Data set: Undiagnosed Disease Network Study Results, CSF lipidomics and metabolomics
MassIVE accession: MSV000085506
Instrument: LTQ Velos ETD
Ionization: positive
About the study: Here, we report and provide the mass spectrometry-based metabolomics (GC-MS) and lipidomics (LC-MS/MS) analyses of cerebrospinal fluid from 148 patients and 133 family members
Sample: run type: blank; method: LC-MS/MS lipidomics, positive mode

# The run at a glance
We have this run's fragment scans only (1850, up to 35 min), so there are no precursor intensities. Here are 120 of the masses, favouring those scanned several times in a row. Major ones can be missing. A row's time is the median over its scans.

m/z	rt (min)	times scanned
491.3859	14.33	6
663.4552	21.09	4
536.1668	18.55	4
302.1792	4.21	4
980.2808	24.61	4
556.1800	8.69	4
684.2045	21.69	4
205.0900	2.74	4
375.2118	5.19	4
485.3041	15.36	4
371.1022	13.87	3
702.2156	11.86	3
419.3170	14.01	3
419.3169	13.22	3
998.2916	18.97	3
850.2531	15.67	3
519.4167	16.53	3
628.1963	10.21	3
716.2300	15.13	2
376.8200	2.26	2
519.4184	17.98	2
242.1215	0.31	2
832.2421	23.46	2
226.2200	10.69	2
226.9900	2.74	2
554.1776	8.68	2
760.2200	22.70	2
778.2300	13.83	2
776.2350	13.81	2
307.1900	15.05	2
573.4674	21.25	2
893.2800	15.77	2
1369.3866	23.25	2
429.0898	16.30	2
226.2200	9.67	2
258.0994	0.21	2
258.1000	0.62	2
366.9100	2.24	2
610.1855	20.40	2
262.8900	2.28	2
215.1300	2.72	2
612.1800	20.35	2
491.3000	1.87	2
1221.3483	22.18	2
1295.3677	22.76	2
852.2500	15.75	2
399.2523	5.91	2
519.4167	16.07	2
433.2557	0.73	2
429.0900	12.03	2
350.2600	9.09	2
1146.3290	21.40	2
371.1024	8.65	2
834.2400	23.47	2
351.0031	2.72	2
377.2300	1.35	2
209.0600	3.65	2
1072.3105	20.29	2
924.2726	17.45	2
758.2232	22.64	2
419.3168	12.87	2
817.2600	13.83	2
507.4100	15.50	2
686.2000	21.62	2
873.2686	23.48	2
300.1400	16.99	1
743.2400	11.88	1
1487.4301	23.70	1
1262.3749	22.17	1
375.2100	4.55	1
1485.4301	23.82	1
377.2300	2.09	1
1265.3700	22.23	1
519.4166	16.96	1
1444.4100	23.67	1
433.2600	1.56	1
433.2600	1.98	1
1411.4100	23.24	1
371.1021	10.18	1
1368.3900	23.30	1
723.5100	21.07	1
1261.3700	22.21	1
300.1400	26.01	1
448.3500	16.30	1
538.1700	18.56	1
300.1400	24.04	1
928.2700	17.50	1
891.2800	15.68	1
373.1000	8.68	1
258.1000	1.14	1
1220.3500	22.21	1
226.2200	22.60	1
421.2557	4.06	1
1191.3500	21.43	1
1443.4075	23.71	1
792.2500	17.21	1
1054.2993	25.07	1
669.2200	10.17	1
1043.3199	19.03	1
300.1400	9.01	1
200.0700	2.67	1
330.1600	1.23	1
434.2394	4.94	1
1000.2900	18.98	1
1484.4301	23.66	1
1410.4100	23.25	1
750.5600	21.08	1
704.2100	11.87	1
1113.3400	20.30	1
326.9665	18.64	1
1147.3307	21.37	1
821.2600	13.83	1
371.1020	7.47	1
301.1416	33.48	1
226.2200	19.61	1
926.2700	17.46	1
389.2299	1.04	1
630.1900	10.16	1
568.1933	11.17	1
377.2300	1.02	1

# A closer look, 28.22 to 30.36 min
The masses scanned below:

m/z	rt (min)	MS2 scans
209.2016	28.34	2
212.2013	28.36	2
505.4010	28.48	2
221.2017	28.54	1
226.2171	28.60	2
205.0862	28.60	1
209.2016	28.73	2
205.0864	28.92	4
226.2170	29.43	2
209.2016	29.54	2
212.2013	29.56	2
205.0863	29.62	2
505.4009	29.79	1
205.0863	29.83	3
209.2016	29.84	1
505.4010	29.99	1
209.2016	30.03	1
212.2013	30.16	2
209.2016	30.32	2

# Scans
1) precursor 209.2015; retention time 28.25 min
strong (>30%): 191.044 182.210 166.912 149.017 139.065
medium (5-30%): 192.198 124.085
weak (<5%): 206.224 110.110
The ion is C13H25N2+. This scan alone may not settle the call. Much of the strong signal is not assigned to this ion.

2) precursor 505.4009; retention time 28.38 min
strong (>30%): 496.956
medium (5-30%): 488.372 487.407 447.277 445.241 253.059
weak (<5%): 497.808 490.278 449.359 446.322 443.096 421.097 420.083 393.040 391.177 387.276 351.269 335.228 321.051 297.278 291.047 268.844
Best ion formula, uncertain: C30H53N2O4+. This scan alone may not settle the call.

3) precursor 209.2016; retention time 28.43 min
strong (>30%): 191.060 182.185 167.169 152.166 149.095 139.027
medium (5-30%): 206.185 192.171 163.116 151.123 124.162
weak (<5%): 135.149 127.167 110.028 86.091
The ion is C13H25N2+. This scan alone may not settle the call. Much of the strong signal is not assigned to this ion.

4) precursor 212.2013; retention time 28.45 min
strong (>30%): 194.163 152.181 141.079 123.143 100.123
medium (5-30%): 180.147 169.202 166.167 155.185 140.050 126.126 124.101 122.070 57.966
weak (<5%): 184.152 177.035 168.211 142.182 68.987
Best ion formula, uncertain: C13H26NO+. Much of the strong signal is not assigned to this ion.

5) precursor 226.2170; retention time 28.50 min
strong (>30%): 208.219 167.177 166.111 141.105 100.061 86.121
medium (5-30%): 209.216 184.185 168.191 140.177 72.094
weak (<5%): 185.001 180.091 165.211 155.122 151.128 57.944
Best ion formula, uncertain: C14H28NO+. This scan alone may not settle the call. Much of the strong signal is not assigned to this ion.

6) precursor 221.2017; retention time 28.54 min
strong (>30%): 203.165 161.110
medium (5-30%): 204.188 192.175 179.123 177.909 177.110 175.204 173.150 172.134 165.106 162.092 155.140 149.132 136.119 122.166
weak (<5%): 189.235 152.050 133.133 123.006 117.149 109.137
Best ion formula, uncertain: C14H25N2+.

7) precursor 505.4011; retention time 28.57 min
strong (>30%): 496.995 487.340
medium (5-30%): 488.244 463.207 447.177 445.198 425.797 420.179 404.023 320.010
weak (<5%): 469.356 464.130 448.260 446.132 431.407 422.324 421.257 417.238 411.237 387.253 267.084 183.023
Best ion formula, uncertain: C30H53N2O4+. This scan alone may not settle the call. Much of the strong signal is not assigned to this ion.

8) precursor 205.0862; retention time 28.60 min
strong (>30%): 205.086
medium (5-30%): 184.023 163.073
Best ion formula, uncertain: C12H13O3+. This scan alone may not settle the call.

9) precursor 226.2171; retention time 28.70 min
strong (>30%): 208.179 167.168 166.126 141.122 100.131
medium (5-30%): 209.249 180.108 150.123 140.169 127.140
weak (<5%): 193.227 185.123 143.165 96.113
Best ion formula, uncertain: C14H28NO+. This scan alone may not settle the call. Much of the strong signal is not assigned to this ion.

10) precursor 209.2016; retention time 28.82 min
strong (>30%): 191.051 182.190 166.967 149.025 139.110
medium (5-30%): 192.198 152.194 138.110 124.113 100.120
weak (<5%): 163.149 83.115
Best ion formula, uncertain: C13H25N2+. This scan alone may not settle the call.

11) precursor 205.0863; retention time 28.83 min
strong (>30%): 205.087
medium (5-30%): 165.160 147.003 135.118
The ion is C12H13O3+. This scan alone may not settle the call.

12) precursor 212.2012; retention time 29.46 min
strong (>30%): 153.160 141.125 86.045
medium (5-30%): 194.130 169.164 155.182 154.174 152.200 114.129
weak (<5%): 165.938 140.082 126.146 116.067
Best ion formula, uncertain: C13H26NO+. This scan alone may not settle the call. Much of the strong signal is not assigned to this ion.

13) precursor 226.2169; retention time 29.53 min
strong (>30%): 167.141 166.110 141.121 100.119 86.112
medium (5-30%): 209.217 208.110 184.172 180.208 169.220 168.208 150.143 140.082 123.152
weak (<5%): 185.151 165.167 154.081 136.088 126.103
Best ion formula, uncertain: C14H28NO+. This scan alone may not settle the call. Much of the strong signal is not assigned to this ion.

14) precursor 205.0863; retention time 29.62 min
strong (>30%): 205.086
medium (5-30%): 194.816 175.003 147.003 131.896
The ion is C12H13O3+. This scan alone may not settle the call.

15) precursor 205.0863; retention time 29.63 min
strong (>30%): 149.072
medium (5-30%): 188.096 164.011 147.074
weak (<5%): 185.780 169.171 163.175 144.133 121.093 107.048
Best ion formula, uncertain: C12H13O3+. This scan alone may not settle the call. Much of the strong signal is not assigned to this ion.

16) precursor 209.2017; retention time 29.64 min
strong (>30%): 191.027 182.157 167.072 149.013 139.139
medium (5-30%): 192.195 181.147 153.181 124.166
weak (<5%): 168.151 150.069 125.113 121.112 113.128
The ion is C13H25N2+. This scan alone may not settle the call. Much of the strong signal is not assigned to this ion.

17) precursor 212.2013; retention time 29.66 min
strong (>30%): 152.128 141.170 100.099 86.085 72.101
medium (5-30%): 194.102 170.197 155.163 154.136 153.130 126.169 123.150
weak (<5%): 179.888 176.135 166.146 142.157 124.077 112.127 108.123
Best ion formula, uncertain: C13H26NO+. Much of the strong signal is not assigned to this ion.

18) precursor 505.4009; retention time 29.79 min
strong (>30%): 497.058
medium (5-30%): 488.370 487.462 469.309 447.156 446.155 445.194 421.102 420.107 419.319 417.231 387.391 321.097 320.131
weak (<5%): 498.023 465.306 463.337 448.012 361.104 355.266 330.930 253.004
Best ion formula, uncertain: C30H53N2O4+. This scan alone may not settle the call. Much of the strong signal is not assigned to this ion.

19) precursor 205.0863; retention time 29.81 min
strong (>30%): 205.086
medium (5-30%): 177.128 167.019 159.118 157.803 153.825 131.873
Best ion formula, uncertain: C12H13O3+. This scan alone may not settle the call.

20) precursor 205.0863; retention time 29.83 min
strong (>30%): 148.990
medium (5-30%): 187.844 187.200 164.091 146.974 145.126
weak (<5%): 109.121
Best ion formula, uncertain: C12H13O3+. This scan alone may not settle the call. Much of the strong signal is not assigned to this ion.

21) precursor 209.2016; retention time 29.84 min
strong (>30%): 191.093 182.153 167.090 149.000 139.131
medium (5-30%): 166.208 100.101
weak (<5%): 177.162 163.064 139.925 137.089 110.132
The ion is C13H25N2+. This scan alone may not settle the call. Much of the strong signal is not assigned to this ion.

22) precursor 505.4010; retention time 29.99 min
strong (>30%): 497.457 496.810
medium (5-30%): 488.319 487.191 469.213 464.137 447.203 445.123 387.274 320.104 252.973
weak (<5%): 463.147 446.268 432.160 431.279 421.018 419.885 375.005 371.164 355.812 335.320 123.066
Best ion formula, uncertain: C30H53N2O4+. This scan alone may not settle the call. Much of the strong signal is not assigned to this ion.

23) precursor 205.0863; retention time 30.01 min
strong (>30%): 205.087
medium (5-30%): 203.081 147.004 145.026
Best ion formula, uncertain: C12H13O3+. This scan alone may not settle the call.

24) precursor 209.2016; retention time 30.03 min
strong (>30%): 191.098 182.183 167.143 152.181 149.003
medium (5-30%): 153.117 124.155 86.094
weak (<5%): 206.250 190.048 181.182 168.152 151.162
Best ion formula, uncertain: C13H25N2+. This scan alone may not settle the call. Much of the strong signal is not assigned to this ion.

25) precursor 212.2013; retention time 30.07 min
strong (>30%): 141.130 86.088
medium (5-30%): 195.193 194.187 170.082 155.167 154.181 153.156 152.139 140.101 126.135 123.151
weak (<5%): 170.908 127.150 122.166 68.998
Best ion formula, uncertain: C13H26NO+. Much of the strong signal is not assigned to this ion.

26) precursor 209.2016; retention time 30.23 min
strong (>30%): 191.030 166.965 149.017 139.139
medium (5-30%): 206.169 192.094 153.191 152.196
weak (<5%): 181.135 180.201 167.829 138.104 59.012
Likely siloxane background ion. This scan alone may not settle the call. (p = 0.88)

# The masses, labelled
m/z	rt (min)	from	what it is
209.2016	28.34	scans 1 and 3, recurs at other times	probably C13H25N2+ (the spectrum may be mixed) (perhaps background, or a peak's tail)
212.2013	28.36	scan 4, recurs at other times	tentatively C13H26NO+ (the spectrum may be mixed) (perhaps background, or a peak's tail)
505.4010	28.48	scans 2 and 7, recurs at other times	tentatively C30H53N2O4+ (perhaps background, or a peak's tail)
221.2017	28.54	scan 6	tentatively C14H25N2+
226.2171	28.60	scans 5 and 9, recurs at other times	tentatively C14H28NO+ (the spectrum may be mixed) (perhaps background, or a peak's tail)
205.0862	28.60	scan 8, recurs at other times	tentatively C12H13O3+ (perhaps background, or a peak's tail)
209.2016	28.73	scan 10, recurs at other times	tentatively C13H25N2+ (perhaps background, or a peak's tail)
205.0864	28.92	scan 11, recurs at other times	probably C12H13O3+ (perhaps background, or a peak's tail)
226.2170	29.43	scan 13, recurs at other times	tentatively C14H28NO+ (the spectrum may be mixed) (perhaps background, or a peak's tail)
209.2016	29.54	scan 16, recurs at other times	probably C13H25N2+ (the spectrum may be mixed) (perhaps background, or a peak's tail)
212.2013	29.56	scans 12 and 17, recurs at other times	tentatively C13H26NO+ (the spectrum may be mixed) (perhaps background, or a peak's tail)
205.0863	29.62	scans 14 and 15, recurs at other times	probably C12H13O3+ (perhaps background, or a peak's tail)
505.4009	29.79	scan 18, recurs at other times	tentatively C30H53N2O4+ (the spectrum may be mixed) (perhaps background, or a peak's tail)
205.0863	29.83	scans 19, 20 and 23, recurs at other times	tentatively C12H13O3+ (perhaps background, or a peak's tail)
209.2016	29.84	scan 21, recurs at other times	probably C13H25N2+ (the spectrum may be mixed) (perhaps background, or a peak's tail)
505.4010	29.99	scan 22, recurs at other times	tentatively C30H53N2O4+ (the spectrum may be mixed) (perhaps background, or a peak's tail)
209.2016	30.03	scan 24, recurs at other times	tentatively C13H25N2+ (the spectrum may be mixed) (perhaps background, or a peak's tail)
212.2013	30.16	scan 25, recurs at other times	tentatively C13H26NO+ (the spectrum may be mixed) (perhaps background, or a peak's tail)
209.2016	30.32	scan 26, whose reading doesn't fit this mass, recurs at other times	unlabelled (perhaps background, or a peak's tail)